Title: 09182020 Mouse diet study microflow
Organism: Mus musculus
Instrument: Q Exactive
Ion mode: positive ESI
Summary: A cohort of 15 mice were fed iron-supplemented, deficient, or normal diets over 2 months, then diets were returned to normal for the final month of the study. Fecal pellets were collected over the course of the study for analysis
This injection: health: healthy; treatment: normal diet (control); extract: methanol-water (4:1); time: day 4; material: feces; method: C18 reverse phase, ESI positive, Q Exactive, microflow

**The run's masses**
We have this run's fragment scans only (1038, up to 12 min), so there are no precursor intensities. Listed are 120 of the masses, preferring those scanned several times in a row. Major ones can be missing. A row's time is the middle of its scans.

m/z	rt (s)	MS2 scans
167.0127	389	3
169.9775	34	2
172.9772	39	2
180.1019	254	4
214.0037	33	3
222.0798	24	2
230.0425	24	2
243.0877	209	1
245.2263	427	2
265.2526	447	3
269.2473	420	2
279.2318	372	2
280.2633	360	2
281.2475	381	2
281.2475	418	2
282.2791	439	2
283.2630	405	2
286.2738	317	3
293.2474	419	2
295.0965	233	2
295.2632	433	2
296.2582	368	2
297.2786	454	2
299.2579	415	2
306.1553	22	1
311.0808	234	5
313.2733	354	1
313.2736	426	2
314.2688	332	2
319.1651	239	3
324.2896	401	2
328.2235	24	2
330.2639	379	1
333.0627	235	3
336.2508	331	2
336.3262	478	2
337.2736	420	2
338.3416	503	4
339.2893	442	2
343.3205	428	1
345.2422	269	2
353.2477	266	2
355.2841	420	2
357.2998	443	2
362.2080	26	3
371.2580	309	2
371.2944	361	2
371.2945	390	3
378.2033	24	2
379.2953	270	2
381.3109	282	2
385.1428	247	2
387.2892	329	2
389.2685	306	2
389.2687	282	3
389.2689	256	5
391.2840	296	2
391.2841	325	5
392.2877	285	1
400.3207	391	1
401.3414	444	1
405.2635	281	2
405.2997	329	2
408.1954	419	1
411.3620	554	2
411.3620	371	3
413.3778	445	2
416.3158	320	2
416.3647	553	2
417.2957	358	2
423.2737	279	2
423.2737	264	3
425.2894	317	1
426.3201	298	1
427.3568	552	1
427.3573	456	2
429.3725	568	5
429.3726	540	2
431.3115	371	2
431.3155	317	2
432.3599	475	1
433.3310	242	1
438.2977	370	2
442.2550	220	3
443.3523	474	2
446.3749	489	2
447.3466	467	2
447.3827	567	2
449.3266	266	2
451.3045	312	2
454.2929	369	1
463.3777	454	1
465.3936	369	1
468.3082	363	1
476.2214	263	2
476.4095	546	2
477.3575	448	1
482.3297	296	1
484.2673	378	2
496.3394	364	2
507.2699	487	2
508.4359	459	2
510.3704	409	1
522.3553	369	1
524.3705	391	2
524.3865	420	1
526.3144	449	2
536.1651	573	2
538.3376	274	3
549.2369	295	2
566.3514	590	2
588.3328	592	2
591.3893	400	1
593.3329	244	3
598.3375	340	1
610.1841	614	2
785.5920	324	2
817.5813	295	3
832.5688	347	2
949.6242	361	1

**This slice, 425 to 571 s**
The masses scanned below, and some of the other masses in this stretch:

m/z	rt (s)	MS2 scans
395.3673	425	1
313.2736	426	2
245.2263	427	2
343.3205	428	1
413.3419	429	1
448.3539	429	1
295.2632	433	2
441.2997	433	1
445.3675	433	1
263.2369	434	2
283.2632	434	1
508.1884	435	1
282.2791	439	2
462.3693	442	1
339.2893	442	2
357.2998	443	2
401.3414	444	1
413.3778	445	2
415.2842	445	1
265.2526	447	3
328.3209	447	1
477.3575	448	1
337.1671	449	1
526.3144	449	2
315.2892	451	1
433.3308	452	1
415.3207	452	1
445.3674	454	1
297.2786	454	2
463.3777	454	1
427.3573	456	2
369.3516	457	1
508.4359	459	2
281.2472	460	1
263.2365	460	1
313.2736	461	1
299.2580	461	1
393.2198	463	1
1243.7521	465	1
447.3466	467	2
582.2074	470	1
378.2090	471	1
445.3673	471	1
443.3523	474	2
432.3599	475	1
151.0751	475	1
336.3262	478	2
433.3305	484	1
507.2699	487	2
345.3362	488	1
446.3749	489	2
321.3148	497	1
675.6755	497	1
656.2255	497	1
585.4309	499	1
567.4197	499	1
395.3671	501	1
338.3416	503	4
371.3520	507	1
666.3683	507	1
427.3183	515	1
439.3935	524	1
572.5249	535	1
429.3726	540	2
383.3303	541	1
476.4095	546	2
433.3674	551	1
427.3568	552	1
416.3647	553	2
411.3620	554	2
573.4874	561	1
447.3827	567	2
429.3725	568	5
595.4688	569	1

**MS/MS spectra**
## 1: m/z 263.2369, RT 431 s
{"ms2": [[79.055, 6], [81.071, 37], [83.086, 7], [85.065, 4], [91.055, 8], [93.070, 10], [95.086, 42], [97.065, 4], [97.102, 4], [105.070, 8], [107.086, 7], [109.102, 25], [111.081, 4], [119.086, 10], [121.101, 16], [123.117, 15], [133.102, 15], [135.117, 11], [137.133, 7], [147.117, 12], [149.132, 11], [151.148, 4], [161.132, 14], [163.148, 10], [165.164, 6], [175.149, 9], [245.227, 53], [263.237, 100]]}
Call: Ion formula C18H31O+; adduct and structure open. Possibly formed in the source.
Peak assignments: 263.237 C18H31O+ precursor | 245.227 C18H29+ (H2O lost) | 175.149 C13H19+ (C5H12O lost) | 165.164 C12H21+ (C6H10O lost) | 163.148 C12H19+ (C6H12O lost) | 161.132 C12H17+ (C6H14O lost) | 151.148 C11H19+ (C7H12O lost) | 149.132 C11H17+ (C7H14O lost) | 147.117 C11H15+ (C7H16O lost) | 137.133 C10H17+ (C8H14O lost) | 135.117 C10H15+ (C8H16O lost) | 133.102 C10H13+ (C8H18O lost) | 123.117 C9H15+ (C9H16O lost) | 119.086 C9H11+ (C9H20O lost) | 111.081 C7H11O+ (C11H20 lost) | 109.102 C8H13+ (C10H18O lost) | 107.086 C8H11+ (C10H20O lost) | 105.070 C8H9+ (C10H22O lost) | 97.102 C7H13+ (C11H18O lost) | 97.065 C6H9O+ (C12H22 lost) | 95.086 C7H11+ (C11H20O lost) | 93.070 C7H9+ (C11H22O lost) | 91.055 C7H7+ (C11H24O lost) | 85.065 C5H9O+ (C13H22 lost) | 83.086 C6H11+ (C12H20O lost) | 81.071 C6H9+ (C12H22O lost) | 79.055 C6H7+ (C12H24O lost)

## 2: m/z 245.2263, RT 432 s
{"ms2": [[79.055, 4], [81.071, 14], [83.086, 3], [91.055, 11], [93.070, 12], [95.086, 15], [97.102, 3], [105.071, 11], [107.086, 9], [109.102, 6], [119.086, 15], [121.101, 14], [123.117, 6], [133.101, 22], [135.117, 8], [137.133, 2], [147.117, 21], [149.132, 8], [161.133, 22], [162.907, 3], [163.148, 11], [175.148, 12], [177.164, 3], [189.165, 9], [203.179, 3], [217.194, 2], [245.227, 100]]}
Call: Ion formula C18H29+; adduct and structure open.
Peak assignments: 245.227 C18H29+ precursor | 203.179 C15H23+ (C3H6 lost) | 189.165 C14H21+ (C4H8 lost) | 177.164 C13H21+ (C5H8 lost) | 175.148 C13H19+ (C5H10 lost) | 163.148 C12H19+ (C6H10 lost) | 161.133 C12H17+ (C6H12 lost) | 149.132 C11H17+ (C7H12 lost) | 147.117 C11H15+ (C7H14 lost) | 137.133 C10H17+ (C8H12 lost) | 135.117 C10H15+ (C8H14 lost) | 133.101 C10H13+ (C8H16 lost) | 123.117 C9H15+ (C9H14 lost) | 119.086 C9H11+ (C9H18 lost) | 109.102 C8H13+ (C10H16 lost) | 107.086 C8H11+ (C10H18 lost) | 105.071 C8H9+ (C10H20 lost) | 97.102 C7H13+ (C11H16 lost) | 95.086 C7H11+ (C11H18 lost) | 93.070 C7H9+ (C11H20 lost) | 91.055 C7H7+ (C11H22 lost) | 83.086 C6H11+ (C12H18 lost) | 81.071 C6H9+ (C12H20 lost) | 79.055 C6H7+ (C12H22 lost)

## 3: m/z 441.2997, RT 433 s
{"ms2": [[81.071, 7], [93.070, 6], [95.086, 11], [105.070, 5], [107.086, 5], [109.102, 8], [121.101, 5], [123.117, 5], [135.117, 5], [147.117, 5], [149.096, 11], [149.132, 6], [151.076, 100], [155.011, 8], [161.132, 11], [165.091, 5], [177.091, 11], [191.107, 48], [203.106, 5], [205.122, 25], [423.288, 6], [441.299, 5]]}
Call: Ion formula C28H41O4+; adduct and structure open. Likely class: Prenol lipids.
Peak assignments: 441.299 C28H41O4+ precursor | 205.122 C13H17O2+ | 203.106 C13H15O2+ | 191.107 C12H15O2+ | 177.091 C11H13O2+ | 165.091 C10H13O2+ | 161.132 C12H17+ | 151.076 C9H11O2+ | 149.132 C11H17+ | 149.096 C10H13O+ | 147.117 C11H15+ | 135.117 C10H15+ | 123.117 C9H15+ | 109.102 C8H13+ | 107.086 C8H11+ | 105.070 C8H9+ | 95.086 C7H11+ | 93.070 C7H9+ | 81.071 C6H9+

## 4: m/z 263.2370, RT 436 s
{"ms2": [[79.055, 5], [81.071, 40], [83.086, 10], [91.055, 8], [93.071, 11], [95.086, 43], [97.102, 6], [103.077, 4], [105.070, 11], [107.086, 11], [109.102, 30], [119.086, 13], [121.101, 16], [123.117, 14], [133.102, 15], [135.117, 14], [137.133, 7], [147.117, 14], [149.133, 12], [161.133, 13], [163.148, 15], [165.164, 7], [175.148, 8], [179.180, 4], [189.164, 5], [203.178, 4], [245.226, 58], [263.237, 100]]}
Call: Ion formula C18H31O+; adduct and structure open. Likely class: Fatty Acyls. Possibly formed in the source.
Peak assignments: 263.237 C18H31O+ precursor | 245.226 C18H29+ (H2O lost) | 189.164 C14H21+ (C4H10O lost) | 179.180 C13H23+ (C5H8O lost) | 175.148 C13H19+ (C5H12O lost) | 165.164 C12H21+ (C6H10O lost) | 163.148 C12H19+ (C6H12O lost) | 161.133 C12H17+ (C6H14O lost) | 149.133 C11H17+ (C7H14O lost) | 147.117 C11H15+ (C7H16O lost) | 137.133 C10H17+ (C8H14O lost) | 135.117 C10H15+ (C8H16O lost) | 133.102 C10H13+ (C8H18O lost) | 123.117 C9H15+ (C9H16O lost) | 119.086 C9H11+ (C9H20O lost) | 109.102 C8H13+ (C10H18O lost) | 107.086 C8H11+ (C10H20O lost) | 105.070 C8H9+ (C10H22O lost) | 97.102 C7H13+ (C11H18O lost) | 95.086 C7H11+ (C11H20O lost) | 93.071 C7H9+ (C11H22O lost) | 91.055 C7H7+ (C11H24O lost) | 83.086 C6H11+ (C12H20O lost) | 81.071 C6H9+ (C12H22O lost) | 79.055 C6H7+ (C12H24O lost)

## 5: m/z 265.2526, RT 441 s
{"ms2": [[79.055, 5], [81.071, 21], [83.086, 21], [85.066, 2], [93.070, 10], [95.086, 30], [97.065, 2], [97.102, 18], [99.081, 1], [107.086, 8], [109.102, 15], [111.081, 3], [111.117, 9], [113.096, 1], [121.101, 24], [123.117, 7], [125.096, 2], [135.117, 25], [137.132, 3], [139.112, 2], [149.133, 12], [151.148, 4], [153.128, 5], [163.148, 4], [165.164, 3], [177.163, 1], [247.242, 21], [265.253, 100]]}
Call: Ion formula C18H33O+; adduct and structure open. Likely class: Fatty Acyls.
Peak assignments: 265.253 C18H33O+ precursor | 247.242 C18H31+ (H2O lost) | 165.164 C12H21+ (C6H12O lost) | 163.148 C12H19+ (C6H14O lost) | 153.128 C10H17O+ (C8H16 lost) | 151.148 C11H19+ (C7H14O lost) | 149.133 C11H17+ (C7H16O lost) | 139.112 C9H15O+ (C9H18 lost) | 137.132 C10H17+ (C8H16O lost) | 135.117 C10H15+ (C8H18O lost) | 125.096 C8H13O+ (C10H20 lost) | 123.117 C9H15+ (C9H18O lost) | 113.096 C7H13O+ (C11H20 lost) | 111.117 C8H15+ (C10H18O lost) | 111.081 C7H11O+ (C11H22 lost) | 109.102 C8H13+ (C10H20O lost) | 107.086 C8H11+ (C10H22O lost) | 99.081 C6H11O+ (C12H22 lost) | 97.102 C7H13+ (C11H20O lost) | 97.065 C6H9O+ (C12H24 lost) | 95.086 C7H11+ (C11H22O lost) | 93.070 C7H9+ (C11H24O lost) | 85.066 C5H9O+ (C13H24 lost) | 83.086 C6H11+ (C12H22O lost) | 81.071 C6H9+ (C12H24O lost) | 79.055 C6H7+ (C12H26O lost)

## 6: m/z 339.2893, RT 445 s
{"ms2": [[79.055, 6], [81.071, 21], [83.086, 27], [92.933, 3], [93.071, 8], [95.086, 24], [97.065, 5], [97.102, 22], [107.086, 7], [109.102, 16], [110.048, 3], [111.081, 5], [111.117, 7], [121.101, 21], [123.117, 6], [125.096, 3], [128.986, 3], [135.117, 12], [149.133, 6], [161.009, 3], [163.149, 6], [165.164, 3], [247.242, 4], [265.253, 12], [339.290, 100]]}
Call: Ion formula C21H39O3+; adduct and structure open. Likely class: Glycerolipids.
Peak assignments: 339.290 C21H39O3+ precursor | 265.253 C18H33O+ (C3H6O2 lost) | 247.242 C18H31+ (C3H8O3 lost) | 165.164 C12H21+ (C9H18O3 lost) | 163.149 C12H19+ (C9H20O3 lost) | 149.133 C11H17+ (C10H22O3 lost) | 135.117 C10H15+ | 125.096 C8H13O+ | 123.117 C9H15+ | 111.117 C8H15+ | 111.081 C7H11O+ | 109.102 C8H13+ | 107.086 C8H11+ | 97.102 C7H13+ | 97.065 C6H9O+ | 95.086 C7H11+ | 93.071 C7H9+ | 83.086 C6H11+ | 81.071 C6H9+ | 79.055 C6H7+

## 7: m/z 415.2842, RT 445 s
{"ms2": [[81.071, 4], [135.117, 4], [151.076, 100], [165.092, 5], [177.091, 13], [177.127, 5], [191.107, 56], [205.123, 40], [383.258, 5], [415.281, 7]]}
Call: Ion formula C26H39O4+; adduct and structure open. Likely class: Prenol lipids.
Peak assignments: 415.281 C26H39O4+ precursor | 383.258 C25H35O3+ (CH4O lost) | 205.123 C13H17O2+ | 191.107 C12H15O2+ | 177.127 C12H17O+ | 177.091 C11H13O2+ | 165.092 C10H13O2+ | 151.076 C9H11O2+ | 135.117 C10H15+ | 81.071 C6H9+

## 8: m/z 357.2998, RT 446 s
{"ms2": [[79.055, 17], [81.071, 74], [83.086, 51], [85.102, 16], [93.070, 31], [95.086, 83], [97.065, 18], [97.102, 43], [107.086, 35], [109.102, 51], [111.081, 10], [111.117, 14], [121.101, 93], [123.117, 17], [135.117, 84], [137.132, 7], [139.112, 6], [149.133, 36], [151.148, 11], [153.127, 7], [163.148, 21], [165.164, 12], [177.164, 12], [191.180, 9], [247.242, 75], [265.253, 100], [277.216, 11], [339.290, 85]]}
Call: C21H40O4, seen as [M+H]+: MG 18:1.
Peak assignments: 339.290 C21H39O3+ (H2O lost) | 265.253 C18H33O+ (C3H8O3 lost) | 247.242 C18H31+ | 191.180 C14H23+ | 177.164 C13H21+ | 165.164 C12H21+ (C9H20O4 lost) | 163.148 C12H19+ | 153.127 C10H17O+ | 151.148 C11H19+ | 149.133 C11H17+ | 139.112 C9H15O+ | 137.132 C10H17+ | 135.117 C10H15+ | 123.117 C9H15+ | 111.117 C8H15+ | 111.081 C7H11O+ | 109.102 C8H13+ | 107.086 C8H11+ | 97.102 C7H13+ | 97.065 C6H9O+ | 95.086 C7H11+ | 93.070 C7H9+ | 85.102 C6H13+ | 83.086 C6H11+ | 81.071 C6H9+

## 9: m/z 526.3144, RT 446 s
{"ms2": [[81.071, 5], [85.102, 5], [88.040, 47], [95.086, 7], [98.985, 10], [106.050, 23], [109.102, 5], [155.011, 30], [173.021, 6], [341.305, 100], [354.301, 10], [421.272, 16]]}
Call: Level 3: C24H48NO9P | [M+H]+ | LPS 18:0 or isomer. Class: lysophosphatidylserine.
Peak assignments: 421.272 C21H42O6P+ (C3H7NO3 lost) | 354.301 C21H40NO3+ (C3H9O6P lost) | 341.305 C21H41O3+ (C3H8NO6P lost) | 173.021 C3H10O6P+ | 155.011 C3H8O5P+ | 109.102 C8H13+ | 106.050 C3H8NO3+ | 98.985 H4O4P+ | 95.086 C7H11+

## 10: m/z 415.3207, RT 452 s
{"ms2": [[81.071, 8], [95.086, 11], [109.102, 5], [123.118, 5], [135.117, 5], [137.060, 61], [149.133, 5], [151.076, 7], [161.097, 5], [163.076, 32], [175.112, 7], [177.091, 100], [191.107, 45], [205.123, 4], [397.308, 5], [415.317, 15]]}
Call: Ion formula C27H43O3+; adduct and structure open. Likely class: Prenol lipids.
Peak assignments: 415.317 C27H43O3+ precursor | 205.123 C13H17O2+ | 191.107 C12H15O2+ | 177.091 C11H13O2+ | 175.112 C12H15O+ | 163.076 C10H11O2+ | 161.097 C11H13O+ | 151.076 C9H11O2+ | 149.133 C11H17+ | 137.060 C8H9O2+ | 135.117 C10H15+ | 123.118 C9H15+ | 109.102 C8H13+ | 95.086 C7H11+ | 81.071 C6H9+

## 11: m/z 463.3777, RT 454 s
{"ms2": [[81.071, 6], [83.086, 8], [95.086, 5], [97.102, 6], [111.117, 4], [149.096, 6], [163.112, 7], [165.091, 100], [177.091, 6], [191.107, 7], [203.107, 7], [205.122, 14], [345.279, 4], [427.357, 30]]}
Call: Tentatively Cc1c(C)c2c(c(C)c1O)CCC(C)(CCCC(C)CCCC(C)(O)CCCC(C)(C)O)O2 or a related isomer (C29H50O4, [M+H]+).
Peak assignments: 427.357 C29H47O2+ (2 H2O lost) | 345.279 C23H37O2+ (C6H14O2 lost) | 205.122 C13H17O2+ | 203.107 C13H15O2+ | 191.107 C12H15O2+ | 177.091 C11H13O2+ | 165.091 C10H13O2+ | 163.112 C11H15O+ | 149.096 C10H13O+ | 111.117 C8H15+ | 97.102 C7H13+ | 95.086 C7H11+ | 83.086 C6H11+ | 81.071 C6H9+
Structure candidates for C29H50O4 [M+H]+, most likely first: Cc1c(C)c2c(c(C)c1O)CCC(C)(CCCC(C)CCCC(C)(O)CCCC(C)(C)O)O2: 0.15 | Cc1c(C)c2c(c(C)c1O)CCC(C)(CCCC(C)CC(O)CC(C)CCCC(C)(C)O)O2: 0.05 | other: 0.80

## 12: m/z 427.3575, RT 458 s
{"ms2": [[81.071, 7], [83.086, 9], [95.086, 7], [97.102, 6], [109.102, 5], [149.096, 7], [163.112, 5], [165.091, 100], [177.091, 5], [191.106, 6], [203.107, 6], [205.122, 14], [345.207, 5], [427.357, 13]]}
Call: Comes out with scan 11, and the two masses fit one molecule, C29H50O4, as [M+H]+ there and [M+H-2H2O]+ here. So this ion is probably C29H47O2+.
Peak assignments: 427.357 C29H47O2+ precursor | 205.122 C13H17O2+ | 203.107 C13H15O2+ | 191.106 C12H15O2+ | 177.091 C11H13O2+ | 165.091 C10H13O2+ | 163.112 C11H15O+ | 149.096 C10H13O+ | 109.102 C8H13+ | 97.102 C7H13+ | 95.086 C7H11+ | 83.086 C6H11+ | 81.071 C6H9+
Structure candidates for C29H46O2 [M+H]+, most likely first: CC(C)=CCCC(C)=CCCC(C)CCCC1(C)CCc2c(C)c(O)c(C)c(C)c2O1: 0.48 | other: 0.52

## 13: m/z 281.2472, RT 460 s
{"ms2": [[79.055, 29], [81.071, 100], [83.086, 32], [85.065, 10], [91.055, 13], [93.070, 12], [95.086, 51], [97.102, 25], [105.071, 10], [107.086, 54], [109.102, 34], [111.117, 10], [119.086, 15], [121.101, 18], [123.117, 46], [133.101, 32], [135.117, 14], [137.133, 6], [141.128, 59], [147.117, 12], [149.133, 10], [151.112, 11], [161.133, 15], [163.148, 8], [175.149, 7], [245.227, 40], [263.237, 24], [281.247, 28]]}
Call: Ion formula C18H33O2+; adduct and structure open. Likely class: Fatty Acyls.
Peak assignments: 281.247 C18H33O2+ precursor | 263.237 C18H31O+ (H2O lost) | 245.227 C18H29+ (2 H2O lost) | 163.148 C12H19+ (C6H14O2 lost) | 151.112 C10H15O+ (C8H18O lost) | 149.133 C11H17+ (C7H16O2 lost) | 147.117 C11H15+ | 141.128 C9H17O+ (C9H16O lost) | 137.133 C10H17+ (C8H16O2 lost) | 135.117 C10H15+ (C8H18O2 lost) | 133.101 C10H13+ | 123.117 C9H15+ (C9H18O2 lost) | 119.086 C9H11+ | 111.117 C8H15+ (C10H18O2 lost) | 109.102 C8H13+ (C10H20O2 lost) | 107.086 C8H11+ (C10H22O2 lost) | 105.071 C8H9+ | 97.102 C7H13+ (C11H20O2 lost) | 95.086 C7H11+ (C11H22O2 lost) | 93.070 C7H9+ (C11H24O2 lost) | 91.055 C7H7+ | 85.065 C5H9O+ (C13H24O lost) | 83.086 C6H11+ (C12H22O2 lost) | 81.071 C6H9+ | 79.055 C6H7+

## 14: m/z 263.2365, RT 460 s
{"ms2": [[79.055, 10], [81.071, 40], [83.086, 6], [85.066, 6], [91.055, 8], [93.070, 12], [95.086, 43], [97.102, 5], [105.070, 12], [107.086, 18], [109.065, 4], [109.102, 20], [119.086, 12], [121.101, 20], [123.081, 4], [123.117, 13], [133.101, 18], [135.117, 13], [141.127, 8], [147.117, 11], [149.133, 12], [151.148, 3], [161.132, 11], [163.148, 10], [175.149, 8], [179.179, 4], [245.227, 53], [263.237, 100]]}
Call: Ion formula C18H31O+; adduct and structure open. Likely class: Fatty Acyls.
Peak assignments: 263.237 C18H31O+ precursor | 245.227 C18H29+ (H2O lost) | 179.179 C13H23+ (C5H8O lost) | 175.149 C13H19+ (C5H12O lost) | 163.148 C12H19+ (C6H12O lost) | 161.132 C12H17+ (C6H14O lost) | 151.148 C11H19+ (C7H12O lost) | 149.133 C11H17+ (C7H14O lost) | 147.117 C11H15+ (C7H16O lost) | 141.127 C9H17O+ (C9H14 lost) | 135.117 C10H15+ (C8H16O lost) | 133.101 C10H13+ (C8H18O lost) | 123.117 C9H15+ (C9H16O lost) | 123.081 C8H11O+ (C10H20 lost) | 119.086 C9H11+ (C9H20O lost) | 109.102 C8H13+ (C10H18O lost) | 109.065 C7H9O+ (C11H22 lost) | 107.086 C8H11+ (C10H20O lost) | 105.070 C8H9+ (C10H22O lost) | 97.102 C7H13+ (C11H18O lost) | 95.086 C7H11+ (C11H20O lost) | 93.070 C7H9+ (C11H22O lost) | 91.055 C7H7+ (C11H24O lost) | 85.066 C5H9O+ (C13H22 lost) | 83.086 C6H11+ (C12H20O lost) | 81.071 C6H9+ (C12H22O lost) | 79.055 C6H7+ (C12H24O lost)

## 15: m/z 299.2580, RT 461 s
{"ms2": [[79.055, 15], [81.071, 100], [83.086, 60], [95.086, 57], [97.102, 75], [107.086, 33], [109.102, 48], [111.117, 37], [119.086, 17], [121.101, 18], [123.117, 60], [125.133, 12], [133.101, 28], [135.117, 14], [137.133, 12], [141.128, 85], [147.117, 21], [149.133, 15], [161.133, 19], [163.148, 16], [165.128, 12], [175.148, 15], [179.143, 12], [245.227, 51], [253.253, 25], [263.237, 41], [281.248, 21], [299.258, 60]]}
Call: Ion formula C18H35O3+; adduct and structure open.
Peak assignments: 299.258 C18H35O3+ precursor | 281.248 C18H33O2+ (H2O lost) | 263.237 C18H31O+ (2 H2O lost) | 253.253 C17H33O+ (CH2O2 lost) | 245.227 C18H29+ (3 H2O lost) | 163.148 C12H19+ | 161.133 C12H17+ | 149.133 C11H17+ | 147.117 C11H15+ | 141.128 C9H17O+ (C9H18O2 lost) | 137.133 C10H17+ (C8H18O3 lost) | 135.117 C10H15+ | 133.101 C10H13+ | 125.133 C9H17+ (C9H18O3 lost) | 123.117 C9H15+ (C9H20O3 lost) | 119.086 C9H11+ | 111.117 C8H15+ (C10H20O3 lost) | 109.102 C8H13+ (C10H22O3 lost) | 107.086 C8H11+ | 97.102 C7H13+ | 95.086 C7H11+ | 83.086 C6H11+ | 81.071 C6H9+ | 79.055 C6H7+

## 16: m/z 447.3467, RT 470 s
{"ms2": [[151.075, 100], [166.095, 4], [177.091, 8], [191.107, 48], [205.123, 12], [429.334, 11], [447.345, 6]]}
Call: Ion formula C28H47O4+; adduct and structure open. Likely class: Prenol lipids.
Peak assignments: 447.345 C28H47O4+ precursor | 205.123 C13H17O2+ | 191.107 C12H15O2+ | 177.091 C11H13O2+ | 151.075 C9H11O2+

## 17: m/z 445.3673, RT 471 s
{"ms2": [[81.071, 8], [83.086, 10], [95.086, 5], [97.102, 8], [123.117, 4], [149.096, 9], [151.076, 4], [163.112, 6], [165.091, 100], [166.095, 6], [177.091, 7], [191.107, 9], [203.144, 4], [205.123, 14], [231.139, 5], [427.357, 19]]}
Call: Ion formula C29H49O3+; adduct and structure open.
Peak assignments: 427.357 C29H47O2+ (H2O lost) | 231.139 C15H19O2+ | 205.123 C13H17O2+ | 203.144 C14H19O+ | 191.107 C12H15O2+ | 177.091 C11H13O2+ | 165.091 C10H13O2+ | 163.112 C11H15O+ | 151.076 C9H11O2+ | 149.096 C10H13O+ | 123.117 C9H15+ | 97.102 C7H13+ | 95.086 C7H11+ | 83.086 C6H11+ | 81.071 C6H9+

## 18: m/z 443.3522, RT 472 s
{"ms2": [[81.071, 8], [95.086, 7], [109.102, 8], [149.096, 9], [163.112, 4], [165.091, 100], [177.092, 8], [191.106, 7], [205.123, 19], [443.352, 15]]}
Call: Ion formula C29H47O3+; adduct and structure open.
Peak assignments: 443.352 C29H47O3+ precursor | 205.123 C13H17O2+ | 191.106 C12H15O2+ | 177.092 C11H13O2+ | 165.091 C10H13O2+ | 163.112 C11H15O+ | 149.096 C10H13O+ | 109.102 C8H13+ | 95.086 C7H11+ | 81.071 C6H9+

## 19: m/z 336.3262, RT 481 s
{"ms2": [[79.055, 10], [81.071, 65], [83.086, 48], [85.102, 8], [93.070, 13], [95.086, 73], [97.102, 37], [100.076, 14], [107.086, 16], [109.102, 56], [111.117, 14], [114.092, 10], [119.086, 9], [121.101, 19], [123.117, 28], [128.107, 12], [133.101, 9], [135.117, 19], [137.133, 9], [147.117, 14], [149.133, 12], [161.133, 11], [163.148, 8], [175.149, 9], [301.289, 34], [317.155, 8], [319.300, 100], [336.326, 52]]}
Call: Ion C22H42NO+, likely [M+H]+ of C22H41NO; structure open.
Peak assignments: 336.326 C22H42NO+ precursor | 319.300 C22H39O+ (NH3 lost) | 301.289 C22H37+ (H2O + NH3 lost) | 175.149 C13H19+ | 163.148 C12H19+ (C10H23NO lost) | 161.133 C12H17+ | 149.133 C11H17+ (C11H25NO lost) | 147.117 C11H15+ | 137.133 C10H17+ (C12H25NO lost) | 135.117 C10H15+ | 133.101 C10H13+ | 128.107 C7H14NO+ | 123.117 C9H15+ | 119.086 C9H11+ | 114.092 C6H12NO+ | 111.117 C8H15+ | 109.102 C8H13+ | 107.086 C8H11+ | 100.076 C5H10NO+ | 97.102 C7H13+ | 95.086 C7H11+ | 93.070 C7H9+ | 85.102 C6H13+ | 83.086 C6H11+ | 81.071 C6H9+ | 79.055 C6H7+

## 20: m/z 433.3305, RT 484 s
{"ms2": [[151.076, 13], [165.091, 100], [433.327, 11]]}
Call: Best ion formula, uncertain: C27H45O4+.
Peak assignments: 433.327 C27H45O4+ precursor | 165.091 C10H13O2+ | 151.076 C9H11O2+

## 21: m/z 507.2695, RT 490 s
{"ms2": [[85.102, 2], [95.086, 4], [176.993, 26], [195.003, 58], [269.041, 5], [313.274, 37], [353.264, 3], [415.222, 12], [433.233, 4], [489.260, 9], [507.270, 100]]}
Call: [M+Na]+ of LPG 16:0, C22H45O9P.
Peak assignments: 507.270 C22H45NaO9P+ precursor | 489.260 C22H43NaO8P+ (H2O lost) | 433.233 C19H39NaO7P+ (C3H6O2 lost) | 415.222 C19H37NaO6P+ (C3H8O3 lost) | 313.274 C19H37O3+ (C3H8NaO6P lost) | 269.041 C6H15NaO8P+ | 195.003 C3H9NaO6P+ | 176.993 C3H7NaO5P+ | 95.086 C7H11+ | 85.102 C6H13+

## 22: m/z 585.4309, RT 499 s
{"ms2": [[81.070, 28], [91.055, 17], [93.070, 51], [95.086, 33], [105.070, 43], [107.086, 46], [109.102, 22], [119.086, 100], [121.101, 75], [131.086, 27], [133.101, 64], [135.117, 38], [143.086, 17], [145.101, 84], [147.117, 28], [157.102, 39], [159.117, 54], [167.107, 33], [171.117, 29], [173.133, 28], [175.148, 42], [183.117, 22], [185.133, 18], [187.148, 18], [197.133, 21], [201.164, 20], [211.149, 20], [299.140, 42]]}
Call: Tentative: Antheraxanthin (C40H56O3, [M+H]+), CC(C=CC=C(C)C=CC1=C(C)CC(O)CC1(C)C)=CC=CC=C(C)C=CC=C(C)C=CC12OC1(C)CC(O)CC2(C)C, or a close isomer.
Peak assignments: 211.149 C16H19+ | 201.164 C15H21+ | 197.133 C15H17+ | 187.148 C14H19+ | 185.133 C14H17+ | 183.117 C14H15+ | 175.148 C13H19+ | 173.133 C13H17+ | 171.117 C13H15+ | 159.117 C12H15+ | 157.102 C12H13+ | 147.117 C11H15+ | 145.101 C11H13+ | 143.086 C11H11+ | 135.117 C10H15+ | 133.101 C10H13+ | 131.086 C10H11+ | 119.086 C9H11+ | 109.102 C8H13+ | 107.086 C8H11+ | 105.070 C8H9+ | 95.086 C7H11+ | 93.070 C7H9+

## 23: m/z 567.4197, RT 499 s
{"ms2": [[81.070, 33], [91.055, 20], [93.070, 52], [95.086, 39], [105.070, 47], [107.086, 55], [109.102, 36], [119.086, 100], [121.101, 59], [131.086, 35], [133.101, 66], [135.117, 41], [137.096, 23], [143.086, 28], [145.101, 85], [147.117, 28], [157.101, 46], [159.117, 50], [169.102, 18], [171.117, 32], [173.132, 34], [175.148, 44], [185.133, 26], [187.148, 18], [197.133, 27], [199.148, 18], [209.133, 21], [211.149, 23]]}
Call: Comes out with scan 22, and together they fit one molecule, C40H56O3, as [M+H]+ there and [M+H-H2O]+ here. So this ion is probably C40H55O2+.
Peak assignments: 211.149 C16H19+ | 209.133 C16H17+ | 199.148 C15H19+ | 197.133 C15H17+ | 187.148 C14H19+ | 185.133 C14H17+ | 175.148 C13H19+ | 173.132 C13H17+ | 171.117 C13H15+ | 169.102 C13H13+ | 159.117 C12H15+ | 157.101 C12H13+ | 147.117 C11H15+ | 145.101 C11H13+ | 143.086 C11H11+ | 137.096 C9H13O+ | 135.117 C10H15+ | 133.101 C10H13+ | 131.086 C10H11+ | 119.086 C9H11+ | 109.102 C8H13+ | 107.086 C8H11+ | 105.070 C8H9+ | 95.086 C7H11+ | 93.070 C7H9+ | 91.055 C7H7+ | 81.070 C6H9+

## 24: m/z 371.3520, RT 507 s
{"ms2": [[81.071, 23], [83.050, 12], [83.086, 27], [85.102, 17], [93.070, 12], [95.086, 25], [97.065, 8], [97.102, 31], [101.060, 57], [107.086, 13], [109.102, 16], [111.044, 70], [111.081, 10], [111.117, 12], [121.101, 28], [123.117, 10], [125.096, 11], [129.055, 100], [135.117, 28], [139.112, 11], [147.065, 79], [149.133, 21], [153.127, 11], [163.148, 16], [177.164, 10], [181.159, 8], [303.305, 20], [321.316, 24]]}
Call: Best ion formula, uncertain: C23H47O3+.
Peak assignments: 321.316 C22H41O+ | 303.305 C22H39+ | 181.159 C12H21O+ | 177.164 C13H21+ | 163.148 C12H19+ | 153.127 C10H17O+ | 149.133 C11H17+ | 139.112 C9H15O+ | 135.117 C10H15+ | 125.096 C8H13O+ | 123.117 C9H15+ | 111.117 C8H15+ | 111.081 C7H11O+ | 109.102 C8H13+ | 107.086 C8H11+ | 101.060 C5H9O2+ | 97.102 C7H13+ | 97.065 C6H9O+ | 95.086 C7H11+ | 93.070 C7H9+ | 85.102 C6H13+ | 83.086 C6H11+ | 83.050 C5H7O+ | 81.071 C6H9+

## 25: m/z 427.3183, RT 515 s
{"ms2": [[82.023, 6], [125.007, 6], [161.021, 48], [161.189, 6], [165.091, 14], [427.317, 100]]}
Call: Candidate ion formulas, none certain: C26H44NaO3+ 0.11. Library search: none.

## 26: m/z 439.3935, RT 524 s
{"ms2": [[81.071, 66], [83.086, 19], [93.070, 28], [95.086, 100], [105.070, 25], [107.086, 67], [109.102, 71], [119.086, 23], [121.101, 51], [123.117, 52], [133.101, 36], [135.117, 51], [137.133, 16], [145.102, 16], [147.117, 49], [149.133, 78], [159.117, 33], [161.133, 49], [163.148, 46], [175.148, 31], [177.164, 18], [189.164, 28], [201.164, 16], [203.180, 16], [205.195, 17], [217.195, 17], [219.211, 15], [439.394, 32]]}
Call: Level 3: related to the [M+H-H2O]+ ion of 24(S)-hydroxycholesterol, CC(C)C(O)CCC(C)C1CCC2C3CC=C4CC(O)CCC4(C)C3CCC12C, with +C4H6 (+54.0470 Da). Ion formula C31H51O+. Treat the relationship as a lead only.
Peak assignments: 439.394 C31H51O+ precursor | 217.195 C16H25+ | 203.180 C15H23+ | 201.164 C15H21+ | 189.164 C14H21+ | 177.164 C13H21+ | 175.148 C13H19+ | 163.148 C12H19+ | 161.133 C12H17+ | 159.117 C12H15+ | 149.133 C11H17+ | 147.117 C11H15+ | 145.102 C11H13+ | 137.133 C10H17+ | 135.117 C10H15+ | 133.101 C10H13+ | 123.117 C9H15+ | 119.086 C9H11+ | 109.102 C8H13+ | 107.086 C8H11+ | 105.070 C8H9+ | 95.086 C7H11+ | 93.070 C7H9+ | 83.086 C6H11+ | 81.071 C6H9+

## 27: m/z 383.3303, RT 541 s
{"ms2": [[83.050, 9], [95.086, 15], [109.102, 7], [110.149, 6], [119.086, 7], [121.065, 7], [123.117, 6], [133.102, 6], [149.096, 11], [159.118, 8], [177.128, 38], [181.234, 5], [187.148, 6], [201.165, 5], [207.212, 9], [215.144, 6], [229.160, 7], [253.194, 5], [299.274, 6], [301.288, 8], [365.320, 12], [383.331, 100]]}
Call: Tentatively Cholest-4,6-Dien-3-One, CC(C)CCCC(C)C1CCC2C3C=CC4=CC(=O)CCC4(C)C3CCC12C (C27H42O, [M+H]+). Likely class: Steroids and steroid derivatives.
Peak assignments: 383.331 C27H43O+ precursor | 365.320 C27H41+ (H2O lost) | 299.274 C22H35+ (C5H8O lost) | 229.160 C16H21O+ (C11H22 lost) | 215.144 C15H19O+ (C12H24 lost) | 207.212 C15H27+ (C12H16O lost) | 201.165 C15H21+ (C12H22O lost) | 187.148 C14H19+ (C13H24O lost) | 177.128 C12H17O+ | 159.118 C12H15+ | 149.096 C10H13O+ | 133.102 C10H13+ | 123.117 C9H15+ | 121.065 C8H9O+ | 119.086 C9H11+ | 109.102 C8H13+ | 95.086 C7H11+ | 83.050 C5H7O+
Structure candidates for C27H42O [M+H]+, most likely first: Cholest-4,6-Dien-3-One, CC(C)CCCC(C)C1CCC2C3C=CC4=CC(=O)CCC4(C)C3CCC12C: 0.66 | other: 0.34

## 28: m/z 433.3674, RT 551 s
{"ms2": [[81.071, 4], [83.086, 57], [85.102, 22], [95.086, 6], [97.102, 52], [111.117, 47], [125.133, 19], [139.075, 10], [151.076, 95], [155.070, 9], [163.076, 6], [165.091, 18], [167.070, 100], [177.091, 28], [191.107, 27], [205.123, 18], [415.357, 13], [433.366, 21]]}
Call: Ion formula C28H49O3+; adduct and structure open.
Peak assignments: 433.366 C28H49O3+ precursor | 415.357 C28H47O2+ (H2O lost) | 205.123 C13H17O2+ | 191.107 C12H15O2+ | 177.091 C11H13O2+ | 167.070 C9H11O3+ | 165.091 C10H13O2+ | 163.076 C10H11O2+ | 155.070 C8H11O3+ | 151.076 C9H11O2+ | 139.075 C8H11O2+ | 125.133 C9H17+ | 111.117 C8H15+ | 97.102 C7H13+ | 95.086 C7H11+ | 85.102 C6H13+ | 83.086 C6H11+ | 81.071 C6H9+

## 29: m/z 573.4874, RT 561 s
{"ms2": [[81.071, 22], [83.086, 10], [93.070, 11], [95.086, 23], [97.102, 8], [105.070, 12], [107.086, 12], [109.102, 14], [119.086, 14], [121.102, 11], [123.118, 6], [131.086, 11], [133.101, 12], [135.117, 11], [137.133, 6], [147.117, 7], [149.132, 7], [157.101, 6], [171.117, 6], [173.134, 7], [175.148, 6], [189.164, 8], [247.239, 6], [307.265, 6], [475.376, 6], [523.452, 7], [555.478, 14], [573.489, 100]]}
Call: Ion formula C37H65O4+; adduct and structure open.
Peak assignments: 573.489 C37H65O4+ precursor | 555.478 C37H63O3+ (H2O lost) | 523.452 C36H59O2+ | 307.265 C20H35O2+ | 189.164 C14H21+ | 175.148 C13H19+ | 173.134 C13H17+ | 171.117 C13H15+ | 157.101 C12H13+ | 149.132 C11H17+ | 147.117 C11H15+ | 137.133 C10H17+ | 135.117 C10H15+ | 133.101 C10H13+ | 131.086 C10H11+ | 123.118 C9H15+ | 119.086 C9H11+ | 109.102 C8H13+ | 107.086 C8H11+ | 105.070 C8H9+ | 97.102 C7H13+ | 95.086 C7H11+ | 93.070 C7H9+ | 83.086 C6H11+ | 81.071 C6H9+

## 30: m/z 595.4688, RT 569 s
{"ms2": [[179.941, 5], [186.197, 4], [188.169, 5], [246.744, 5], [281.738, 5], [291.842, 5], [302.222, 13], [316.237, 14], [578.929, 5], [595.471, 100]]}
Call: Best ion formula, uncertain: C37H64NaO4+. This ion alone may not settle the call.

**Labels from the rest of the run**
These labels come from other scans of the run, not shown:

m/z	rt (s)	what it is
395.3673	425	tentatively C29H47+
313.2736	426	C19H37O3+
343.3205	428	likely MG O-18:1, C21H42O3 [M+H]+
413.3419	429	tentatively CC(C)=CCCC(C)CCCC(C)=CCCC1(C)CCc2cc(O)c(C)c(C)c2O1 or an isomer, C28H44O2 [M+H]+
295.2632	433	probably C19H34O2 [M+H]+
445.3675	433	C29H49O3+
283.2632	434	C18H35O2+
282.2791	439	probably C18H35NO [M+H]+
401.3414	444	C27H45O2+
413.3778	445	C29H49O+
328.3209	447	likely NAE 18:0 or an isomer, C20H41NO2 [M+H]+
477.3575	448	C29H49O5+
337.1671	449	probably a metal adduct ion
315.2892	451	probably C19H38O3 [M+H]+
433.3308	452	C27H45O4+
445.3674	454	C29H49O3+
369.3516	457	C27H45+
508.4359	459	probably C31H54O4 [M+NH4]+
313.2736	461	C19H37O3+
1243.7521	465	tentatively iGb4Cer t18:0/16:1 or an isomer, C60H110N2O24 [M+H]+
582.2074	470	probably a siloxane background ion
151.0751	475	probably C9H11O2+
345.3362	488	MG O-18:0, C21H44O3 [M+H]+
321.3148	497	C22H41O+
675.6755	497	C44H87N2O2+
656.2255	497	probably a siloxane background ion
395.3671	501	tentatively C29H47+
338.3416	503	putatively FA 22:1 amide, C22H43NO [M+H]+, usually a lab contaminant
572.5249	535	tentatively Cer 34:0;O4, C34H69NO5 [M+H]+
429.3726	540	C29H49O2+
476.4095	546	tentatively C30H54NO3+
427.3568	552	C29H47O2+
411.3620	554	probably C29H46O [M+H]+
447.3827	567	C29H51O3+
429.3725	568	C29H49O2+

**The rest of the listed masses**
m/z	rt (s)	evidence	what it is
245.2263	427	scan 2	C18H29+
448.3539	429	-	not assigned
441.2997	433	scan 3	C28H41O4+
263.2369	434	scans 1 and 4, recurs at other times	C18H31O+ (perhaps background, or a peak's tail)
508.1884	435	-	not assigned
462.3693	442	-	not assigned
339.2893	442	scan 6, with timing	probably [M+H-H2O]+ of the molecule that gives 357.2998 (putatively MG 18:1)
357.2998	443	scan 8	putatively MG 18:1, C21H40O4 [M+H]+
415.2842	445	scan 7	C26H39O4+
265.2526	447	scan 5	C18H33O+
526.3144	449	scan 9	tentatively LPS 18:0 or an isomer, C24H48NO9P [M+H]+
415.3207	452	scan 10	C27H43O3+
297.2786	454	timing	probably [M+H-H2O]+ of the molecule that gives 315.2892 (C19H38O3)
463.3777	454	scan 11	tentatively Cc1c(C)c2c(c(C)c1O)CCC(C)(CCCC(C)CCCC(C)(O)CCCC(C)(C)O)O2 or an isomer, C29H50O4 [M+H]+
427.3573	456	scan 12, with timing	probably [M+H-2H2O]+ of the molecule that gives 463.3777 (C29H50O4)
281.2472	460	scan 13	C18H33O2+
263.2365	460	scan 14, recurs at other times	C18H31O+ (perhaps background, or a peak's tail)
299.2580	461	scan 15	C18H35O3+
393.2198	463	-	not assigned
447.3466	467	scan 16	C28H47O4+
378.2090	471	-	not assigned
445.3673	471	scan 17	C29H49O3+
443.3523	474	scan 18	C29H47O3+
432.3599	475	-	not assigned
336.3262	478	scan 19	probably C22H41NO [M+H]+
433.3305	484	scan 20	tentatively C27H45O4+
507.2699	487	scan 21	LPG 16:0, C22H45O9P [M+Na]+
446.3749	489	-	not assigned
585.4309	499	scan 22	tentatively Antheraxanthin or an isomer, C40H56O3 [M+H]+
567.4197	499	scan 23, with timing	probably [M+H-H2O]+ of the molecule that gives 585.4309 (tentatively Antheraxanthin or an isomer)
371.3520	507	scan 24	tentatively C23H47O3+
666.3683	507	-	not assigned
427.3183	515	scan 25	not assigned
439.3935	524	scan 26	C31H51O+
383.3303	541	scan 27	tentatively Cholest-4,6-Dien-3-One, C27H42O [M+H]+
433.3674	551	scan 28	C28H49O3+
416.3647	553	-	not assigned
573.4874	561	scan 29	C37H65O4+
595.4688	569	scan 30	tentatively C37H64NaO4+

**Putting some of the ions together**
- At 443 s, 2 masses probably come from one molecule, putatively MG 18:1 (C21H40O4): 357.2998 [M+H]+ and 339.2893 [M+H-H2O]+.
- At 451 s, 2 masses probably come from one molecule, C19H38O3: 315.2892 [M+H]+ and 297.2786 [M+H-H2O]+.
- At 454 s, 2 masses probably come from one molecule, tentatively Cc1c(C)c2c(c(C)c1O)CCC(C)(CCCC(C)CCCC(C)(O)CCCC(C)(C)O)O2 or an isomer (C29H50O4): 463.3777 [M+H]+ and 427.3573 [M+H-2H2O]+.
- At 499 s, 2 masses probably come from one molecule, tentatively Antheraxanthin or an isomer (C40H56O3): 585.4309 [M+H]+ and 567.4197 [M+H-H2O]+.